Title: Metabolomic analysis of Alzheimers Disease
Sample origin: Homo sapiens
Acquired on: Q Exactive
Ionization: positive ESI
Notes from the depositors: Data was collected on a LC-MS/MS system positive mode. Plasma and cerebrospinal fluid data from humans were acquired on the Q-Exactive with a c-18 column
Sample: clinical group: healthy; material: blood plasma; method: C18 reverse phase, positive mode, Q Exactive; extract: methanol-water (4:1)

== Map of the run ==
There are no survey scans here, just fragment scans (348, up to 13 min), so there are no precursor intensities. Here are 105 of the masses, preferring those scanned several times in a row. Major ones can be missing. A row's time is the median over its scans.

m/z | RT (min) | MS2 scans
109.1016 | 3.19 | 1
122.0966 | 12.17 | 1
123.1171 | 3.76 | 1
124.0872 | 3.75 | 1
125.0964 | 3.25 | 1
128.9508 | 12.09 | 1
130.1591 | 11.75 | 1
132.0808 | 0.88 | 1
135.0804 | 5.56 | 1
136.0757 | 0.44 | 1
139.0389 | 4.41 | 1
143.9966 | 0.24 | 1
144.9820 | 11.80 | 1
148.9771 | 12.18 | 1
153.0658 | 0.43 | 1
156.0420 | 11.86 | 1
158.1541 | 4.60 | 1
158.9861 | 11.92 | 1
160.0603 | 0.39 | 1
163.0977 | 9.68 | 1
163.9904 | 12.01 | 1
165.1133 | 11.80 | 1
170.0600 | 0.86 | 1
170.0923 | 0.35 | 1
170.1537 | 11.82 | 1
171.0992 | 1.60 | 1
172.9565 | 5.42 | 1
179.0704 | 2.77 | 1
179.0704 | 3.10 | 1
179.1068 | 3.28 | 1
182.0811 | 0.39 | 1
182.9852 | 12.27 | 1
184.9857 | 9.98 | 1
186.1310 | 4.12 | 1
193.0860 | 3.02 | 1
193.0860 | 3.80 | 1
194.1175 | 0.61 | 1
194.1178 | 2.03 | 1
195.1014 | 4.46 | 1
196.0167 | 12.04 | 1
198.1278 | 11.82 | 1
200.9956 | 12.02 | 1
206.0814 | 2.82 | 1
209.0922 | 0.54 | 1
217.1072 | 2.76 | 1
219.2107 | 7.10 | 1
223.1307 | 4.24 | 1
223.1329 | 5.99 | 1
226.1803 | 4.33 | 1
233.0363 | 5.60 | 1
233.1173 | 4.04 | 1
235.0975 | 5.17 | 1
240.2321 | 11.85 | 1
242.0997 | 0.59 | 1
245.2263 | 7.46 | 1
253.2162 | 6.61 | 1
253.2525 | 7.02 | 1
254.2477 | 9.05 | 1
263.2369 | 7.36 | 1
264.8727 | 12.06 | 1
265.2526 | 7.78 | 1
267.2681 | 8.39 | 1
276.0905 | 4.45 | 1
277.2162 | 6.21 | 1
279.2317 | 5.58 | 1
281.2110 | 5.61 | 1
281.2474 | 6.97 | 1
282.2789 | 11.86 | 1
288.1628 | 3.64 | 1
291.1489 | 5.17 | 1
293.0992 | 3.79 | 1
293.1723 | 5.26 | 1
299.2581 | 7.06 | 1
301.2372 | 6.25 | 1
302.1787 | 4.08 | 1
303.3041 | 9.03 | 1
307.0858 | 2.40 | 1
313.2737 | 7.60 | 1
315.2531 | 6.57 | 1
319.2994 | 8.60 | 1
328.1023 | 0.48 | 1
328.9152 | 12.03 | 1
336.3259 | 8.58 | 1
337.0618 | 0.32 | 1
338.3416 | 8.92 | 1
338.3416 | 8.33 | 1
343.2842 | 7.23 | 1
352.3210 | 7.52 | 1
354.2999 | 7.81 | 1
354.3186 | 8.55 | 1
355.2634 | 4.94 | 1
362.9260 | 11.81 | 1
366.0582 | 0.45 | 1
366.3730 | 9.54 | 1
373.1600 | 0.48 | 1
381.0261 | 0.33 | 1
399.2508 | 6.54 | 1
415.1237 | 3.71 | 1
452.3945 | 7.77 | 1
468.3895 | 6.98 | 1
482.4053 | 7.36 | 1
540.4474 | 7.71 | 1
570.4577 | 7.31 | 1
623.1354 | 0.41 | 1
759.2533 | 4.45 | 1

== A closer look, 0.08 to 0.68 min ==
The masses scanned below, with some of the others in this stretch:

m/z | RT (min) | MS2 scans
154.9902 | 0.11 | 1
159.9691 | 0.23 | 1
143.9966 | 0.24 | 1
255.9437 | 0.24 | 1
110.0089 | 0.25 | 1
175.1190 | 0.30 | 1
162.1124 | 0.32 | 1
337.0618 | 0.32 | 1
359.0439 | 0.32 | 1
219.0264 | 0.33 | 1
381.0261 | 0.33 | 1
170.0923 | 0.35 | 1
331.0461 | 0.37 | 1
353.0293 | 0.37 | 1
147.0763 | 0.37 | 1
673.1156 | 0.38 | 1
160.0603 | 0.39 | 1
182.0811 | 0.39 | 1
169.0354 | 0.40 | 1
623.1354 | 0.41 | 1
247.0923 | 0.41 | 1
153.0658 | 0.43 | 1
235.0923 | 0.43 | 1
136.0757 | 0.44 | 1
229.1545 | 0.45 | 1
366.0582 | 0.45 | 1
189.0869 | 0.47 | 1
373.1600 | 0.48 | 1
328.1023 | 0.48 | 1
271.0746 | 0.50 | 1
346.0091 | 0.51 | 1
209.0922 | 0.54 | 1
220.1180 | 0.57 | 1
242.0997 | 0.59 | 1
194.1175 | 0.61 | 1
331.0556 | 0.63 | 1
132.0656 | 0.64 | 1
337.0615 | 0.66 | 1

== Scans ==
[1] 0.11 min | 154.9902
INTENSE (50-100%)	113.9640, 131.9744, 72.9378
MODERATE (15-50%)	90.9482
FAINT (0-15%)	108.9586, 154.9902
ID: Reads as inorganic or metal-containing ion.

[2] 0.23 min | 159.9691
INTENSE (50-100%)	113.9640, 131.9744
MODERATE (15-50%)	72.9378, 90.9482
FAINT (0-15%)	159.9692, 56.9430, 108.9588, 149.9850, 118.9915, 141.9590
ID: Reads as inorganic or metal-containing ion.

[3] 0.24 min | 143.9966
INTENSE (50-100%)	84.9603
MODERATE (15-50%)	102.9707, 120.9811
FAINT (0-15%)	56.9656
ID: Reads as inorganic or metal-containing ion.

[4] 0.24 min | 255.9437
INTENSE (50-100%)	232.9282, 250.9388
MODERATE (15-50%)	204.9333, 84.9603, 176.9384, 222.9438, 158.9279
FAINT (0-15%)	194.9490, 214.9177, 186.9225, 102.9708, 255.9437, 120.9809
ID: Reads as inorganic or metal-containing ion.

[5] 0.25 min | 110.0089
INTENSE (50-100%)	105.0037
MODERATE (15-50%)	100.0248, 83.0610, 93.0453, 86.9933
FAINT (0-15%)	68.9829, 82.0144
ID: Reads as magnesium adduct ion (MgC3H4NO2+).

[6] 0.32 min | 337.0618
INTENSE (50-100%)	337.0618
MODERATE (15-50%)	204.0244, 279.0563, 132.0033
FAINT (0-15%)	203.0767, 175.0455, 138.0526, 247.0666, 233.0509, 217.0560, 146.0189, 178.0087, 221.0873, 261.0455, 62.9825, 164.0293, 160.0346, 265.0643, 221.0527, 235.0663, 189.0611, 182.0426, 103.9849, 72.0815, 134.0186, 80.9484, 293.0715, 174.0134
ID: Formula candidates: C16H14N2NaO3S+, score 0.09. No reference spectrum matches.

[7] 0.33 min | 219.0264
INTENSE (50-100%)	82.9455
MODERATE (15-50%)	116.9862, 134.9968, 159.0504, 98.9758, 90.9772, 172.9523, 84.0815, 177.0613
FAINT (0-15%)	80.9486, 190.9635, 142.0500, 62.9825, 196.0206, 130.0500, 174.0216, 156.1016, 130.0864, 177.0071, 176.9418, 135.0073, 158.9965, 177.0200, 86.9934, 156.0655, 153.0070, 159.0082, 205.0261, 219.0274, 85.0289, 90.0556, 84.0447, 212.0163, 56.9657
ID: Fragments with one fitting formula: 142.0500 C6H8NO3+, 130.0500 C5H8NO3+. No confident formula. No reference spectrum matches.

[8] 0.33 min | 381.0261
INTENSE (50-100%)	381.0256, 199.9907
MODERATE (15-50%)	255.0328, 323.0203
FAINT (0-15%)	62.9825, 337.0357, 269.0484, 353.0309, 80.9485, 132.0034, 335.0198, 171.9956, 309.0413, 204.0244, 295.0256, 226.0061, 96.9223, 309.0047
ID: Ion formula probably C14H10ClF4N2O4+.

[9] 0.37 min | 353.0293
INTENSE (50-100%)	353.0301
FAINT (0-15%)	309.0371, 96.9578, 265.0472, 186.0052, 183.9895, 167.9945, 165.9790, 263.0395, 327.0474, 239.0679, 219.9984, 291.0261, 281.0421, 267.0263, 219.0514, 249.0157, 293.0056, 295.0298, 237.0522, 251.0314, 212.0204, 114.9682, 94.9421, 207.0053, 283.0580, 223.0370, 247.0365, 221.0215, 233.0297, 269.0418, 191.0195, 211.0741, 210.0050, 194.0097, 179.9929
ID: Reads as calcium adduct ion (CaC13H12N3O5Na+).

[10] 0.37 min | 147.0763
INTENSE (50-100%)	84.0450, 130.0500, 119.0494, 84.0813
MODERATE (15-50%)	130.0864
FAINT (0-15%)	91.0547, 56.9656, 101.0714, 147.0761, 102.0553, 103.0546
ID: Likely Glutamine, NC(=O)CCC(N)C(=O)O (C5H10N2O3, [M+H]+). Class: Carboxylic acids and derivatives.
Assigned peaks:
- 84.0450 C4H6NO+
- 101.0714 C4H9N2O+
- 130.0500 C5H8NO3+
- 147.0761 precursor
Candidates for C5H10N2O3 [M+H]+, with the chance of each:
- Glutamine, NC(=O)CCC(N)C(=O)O: 0.81
- other: 0.19

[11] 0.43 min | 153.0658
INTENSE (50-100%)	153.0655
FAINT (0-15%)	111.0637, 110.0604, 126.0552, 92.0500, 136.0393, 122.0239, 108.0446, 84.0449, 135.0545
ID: Ion formula C7H9N2O2+; adduct and structure open. Class: Pyridines and derivatives. This scan alone may not settle the call.
Assigned peaks:
- 84.0449 C4H6NO+
- 92.0500 C6H6N+
- 108.0446 C6H6NO+
- 110.0604 C6H8NO+
- 122.0239 C6H4NO2+
- 126.0552 C6H8NO2+
- 136.0393 C7H6NO2+
- 153.0655 precursor

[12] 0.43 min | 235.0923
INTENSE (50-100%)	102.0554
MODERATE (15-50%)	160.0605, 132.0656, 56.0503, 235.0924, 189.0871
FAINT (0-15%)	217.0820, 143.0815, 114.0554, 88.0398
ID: Likely Ethylenediaminetriacetic acid, O=C(O)CNCCN(CC(=O)O)CC(=O)O (C8H14N2O6, [M+H]+). Class: Carboxylic acids and derivatives.
Assigned peaks:
- 56.0503 C3H6N+
- 102.0554 C4H8NO2+
- 132.0656 C5H10NO3+
- 143.0815 C6H11N2O2+
- 160.0605 C6H10NO4+
- 189.0871 C7H13N2O4+
- 217.0820 C8H13N2O5+
- 235.0924 precursor
Candidates for C8H14N2O6 [M+H]+, with the chance of each:
- Ethylenediaminetriacetic acid, O=C(O)CNCCN(CC(=O)O)CC(=O)O: 0.71
- other: 0.29

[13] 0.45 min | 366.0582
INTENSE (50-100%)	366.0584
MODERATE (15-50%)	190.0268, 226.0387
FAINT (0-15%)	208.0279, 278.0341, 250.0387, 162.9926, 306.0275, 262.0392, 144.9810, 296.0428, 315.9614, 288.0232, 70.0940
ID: Ion formula C14H17KNO8+; adduct and structure open. This ion alone may not settle the call.

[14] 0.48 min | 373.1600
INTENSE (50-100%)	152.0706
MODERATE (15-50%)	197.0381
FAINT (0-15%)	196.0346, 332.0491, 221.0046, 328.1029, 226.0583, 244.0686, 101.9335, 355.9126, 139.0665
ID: C16H25N2O8+; most likely C16H21NO8 as [M+NH4]+. No structure assigned.
Assigned peaks:
- 152.0706 C8H10NO2+
- 221.0046 C5H5N2O8+
- 328.1029 C14H18NO8+
Candidates for C16H21NO8 [M+NH4]+, with the chance of each:
- CCOC(=O)C1OC(Oc2ccc(NC(C)=O)cc2)C(O)C(O)C1O (in silico): 0.15
- CC(=O)Nc1ccc(OC2OC(COC(C)=O)C(O)C(O)C2O)cc1: 0.07
- other: 0.78

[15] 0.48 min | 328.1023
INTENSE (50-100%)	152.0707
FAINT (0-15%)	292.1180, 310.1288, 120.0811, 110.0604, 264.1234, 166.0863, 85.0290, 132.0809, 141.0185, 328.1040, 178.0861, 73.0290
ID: Formula C14H17NO8, ion [M+H]+. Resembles Acetaminophen glucuronide (CC(O)=Nc1ccc(OC2OC(C(=O)O)C(O)C(O)C2O)cc1) but not peak for peak; possibly an isomer. (Organooxygen compounds).
Assigned peaks:
- 73.0290 C3H5O2+
- 85.0290 C4H5O2+
- 110.0604 C6H8NO+
- 141.0185 C6H5O4+
- 152.0707 C8H10NO2+
- 328.1040 precursor

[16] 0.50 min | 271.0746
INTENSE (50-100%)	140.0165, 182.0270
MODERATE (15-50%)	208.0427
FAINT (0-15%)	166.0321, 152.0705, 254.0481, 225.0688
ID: Likely 3-(Cystein-S-yl)paracetamol, CC(=O)Nc1ccc(O)c(SCC(N)C(=O)O)c1 (C11H14N2O4S, [M+H]+). Class: Carboxylic acids and derivatives.
Assigned peaks:
- 140.0165 C6H6NOS+
- 152.0705 C8H10NO2+
- 166.0321 C8H8NOS+
- 182.0270 C8H8NO2S+
- 208.0427 C10H10NO2S+
Candidates for C11H14N2O4S [M+H]+, with the chance of each:
- 3-(Cystein-S-yl)paracetamol, CC(=O)Nc1ccc(O)c(SCC(N)C(=O)O)c1: 0.74
- CC(=O)Nc1ccc(O)cc1SCC(N)C(=O)O: 0.04
- other: 0.22

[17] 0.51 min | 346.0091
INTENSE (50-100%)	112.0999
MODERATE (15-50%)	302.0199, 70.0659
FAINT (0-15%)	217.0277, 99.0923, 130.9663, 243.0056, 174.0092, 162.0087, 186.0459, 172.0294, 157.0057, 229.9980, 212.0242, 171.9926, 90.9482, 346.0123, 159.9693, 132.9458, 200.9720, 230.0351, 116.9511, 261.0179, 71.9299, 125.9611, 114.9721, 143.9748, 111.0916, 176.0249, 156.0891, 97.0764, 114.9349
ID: Neutral losses: CO2 to 302.0199. Fragments with one fitting formula: 99.0923 C5H11N2+. No confident formula. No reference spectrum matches.

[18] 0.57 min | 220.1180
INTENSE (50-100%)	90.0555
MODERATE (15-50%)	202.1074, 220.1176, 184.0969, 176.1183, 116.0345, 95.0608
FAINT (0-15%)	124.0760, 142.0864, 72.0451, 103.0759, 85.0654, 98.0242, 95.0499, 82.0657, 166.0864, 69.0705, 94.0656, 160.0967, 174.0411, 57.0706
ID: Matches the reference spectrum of pantothenic acid. Formula C9H17NO5, ion [M+H]+, structure CC(C)(CO)C(O)C(=O)NCCC(=O)O. Class: Organic oxygen compounds / Organooxygen compounds.
Assigned peaks:
- 57.0706 C4H9+
- 69.0705 C5H9+
- 72.0451 C3H6NO+
- 85.0654 C5H9O+
- 90.0555 C3H8NO2+
- 95.0499 C6H7O+
- 98.0242 C4H4NO2+
- 103.0759 C5H11O2+
- 116.0345 C4H6NO3+
- 124.0760 C7H10NO+
- 142.0864 C7H12NO2+
- 160.0967 C7H14NO3+
- 166.0864 C9H12NO2+
- 184.0969 C9H14NO3+
- 202.1074 C9H16NO4+
- 220.1176 precursor

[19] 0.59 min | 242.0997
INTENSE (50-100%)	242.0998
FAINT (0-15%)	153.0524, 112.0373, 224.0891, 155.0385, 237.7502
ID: Elutes with scan 18, and the two masses fit one molecule, C9H17NO5, as [M+H]+ there and [M+Na]+ here. Likely pantothenic acid, CC(C)(CO)C(O)C(=O)NCCC(=O)O (C9H17NO5, [M+Na]+).
Assigned peaks:
- 112.0373 C3H7NNaO2+
- 153.0524 C6H10NaO3+
- 224.0891 C9H15NNaO4+
- 242.0998 precursor
Candidates for C9H17NO5 [M+Na]+, with the chance of each:
- pantothenic acid, CC(C)(CO)C(O)C(=O)NCCC(=O)O: 0.85
- other: 0.15

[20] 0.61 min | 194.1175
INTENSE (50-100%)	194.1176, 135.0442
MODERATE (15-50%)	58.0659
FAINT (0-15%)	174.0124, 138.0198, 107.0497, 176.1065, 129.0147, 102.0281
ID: C11H16NO2+; most likely C11H16NO2 as [M]+. No structure assigned.
Assigned peaks:
- 58.0659 C3H8N+
- 107.0497 C7H7O+
- 135.0442 C8H7O2+
- 194.1176 precursor
Candidates for C11H16NO2 [M]+, with the chance of each:
- (4-carboxyphenyl)methyl-trimethylazanium, C[N+](C)(C)Cc1ccc(C(=O)O)cc1: 0.48
- (3-carboxyphenyl)methyl-trimethylazanium, C[N+](C)(C)Cc1cccc(C(=O)O)c1: 0.03
- other: 0.49

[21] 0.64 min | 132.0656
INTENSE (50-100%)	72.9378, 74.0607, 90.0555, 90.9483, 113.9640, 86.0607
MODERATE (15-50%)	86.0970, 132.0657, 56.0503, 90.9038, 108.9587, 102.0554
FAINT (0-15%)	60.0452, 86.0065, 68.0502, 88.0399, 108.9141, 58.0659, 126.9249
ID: Ion formula C5H10NO3+; adduct and structure open.

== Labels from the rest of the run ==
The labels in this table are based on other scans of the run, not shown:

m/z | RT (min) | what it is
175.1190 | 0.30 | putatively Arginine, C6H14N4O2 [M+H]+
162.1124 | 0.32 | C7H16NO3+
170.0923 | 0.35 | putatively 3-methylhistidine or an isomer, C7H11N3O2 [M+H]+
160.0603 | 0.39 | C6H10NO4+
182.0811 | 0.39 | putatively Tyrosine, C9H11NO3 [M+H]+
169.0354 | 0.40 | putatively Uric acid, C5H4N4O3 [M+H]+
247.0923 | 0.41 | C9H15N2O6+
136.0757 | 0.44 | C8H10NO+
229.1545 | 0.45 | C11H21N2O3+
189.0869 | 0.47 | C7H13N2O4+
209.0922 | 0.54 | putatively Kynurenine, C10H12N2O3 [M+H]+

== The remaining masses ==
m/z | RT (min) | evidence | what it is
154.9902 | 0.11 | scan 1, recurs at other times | probably an inorganic or metal-containing ion (perhaps background, or a peak's tail)
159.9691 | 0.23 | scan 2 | probably an inorganic or metal-containing ion
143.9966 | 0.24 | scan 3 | probably an inorganic or metal-containing ion
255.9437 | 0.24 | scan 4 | probably an inorganic or metal-containing ion
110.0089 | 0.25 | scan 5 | probably a magnesium adduct ion
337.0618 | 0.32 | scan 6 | unlabelled
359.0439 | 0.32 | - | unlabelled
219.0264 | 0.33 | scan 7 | unlabelled
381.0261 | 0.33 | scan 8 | tentatively C14H10ClF4N2O4+
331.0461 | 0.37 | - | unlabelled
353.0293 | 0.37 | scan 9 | probably a calcium adduct ion
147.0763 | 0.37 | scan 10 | likely Glutamine, C5H10N2O3 [M+H]+
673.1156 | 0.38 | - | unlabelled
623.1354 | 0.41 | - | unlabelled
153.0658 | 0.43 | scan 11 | probably C7H9N2O2+
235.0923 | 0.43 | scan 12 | likely Ethylenediaminetriacetic acid, C8H14N2O6 [M+H]+
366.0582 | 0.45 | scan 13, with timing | probably [M+K]+ of the molecule that gives 328.1023 (tentatively Acetaminophen glucuronide or an isomer)
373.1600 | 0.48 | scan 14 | probably C16H21NO8 [M+NH4]+
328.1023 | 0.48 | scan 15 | tentatively Acetaminophen glucuronide or an isomer, C14H17NO8 [M+H]+
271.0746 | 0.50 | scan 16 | likely 3-(Cystein-S-yl)paracetamol, C11H14N2O4S [M+H]+
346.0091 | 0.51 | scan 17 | unlabelled
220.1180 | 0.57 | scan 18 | putatively pantothenic acid, C9H17NO5 [M+H]+
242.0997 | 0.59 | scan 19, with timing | probably [M+Na]+ of the molecule that gives 220.1180 (putatively pantothenic acid)
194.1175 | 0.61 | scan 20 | probably C11H16NO2 [M]+
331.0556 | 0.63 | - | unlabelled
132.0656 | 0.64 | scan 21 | probably C5H10NO3+
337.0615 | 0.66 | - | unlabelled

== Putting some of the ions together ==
- At 0.48 min, 2 masses probably come from one molecule, tentatively Acetaminophen glucuronide or an isomer (C14H17NO8): 328.1023 [M+H]+ and 366.0582 [M+K]+.
- At 0.57 min, 2 masses probably come from one molecule, putatively pantothenic acid (C9H17NO5): 220.1180 [M+H]+ and 242.0997 [M+Na]+.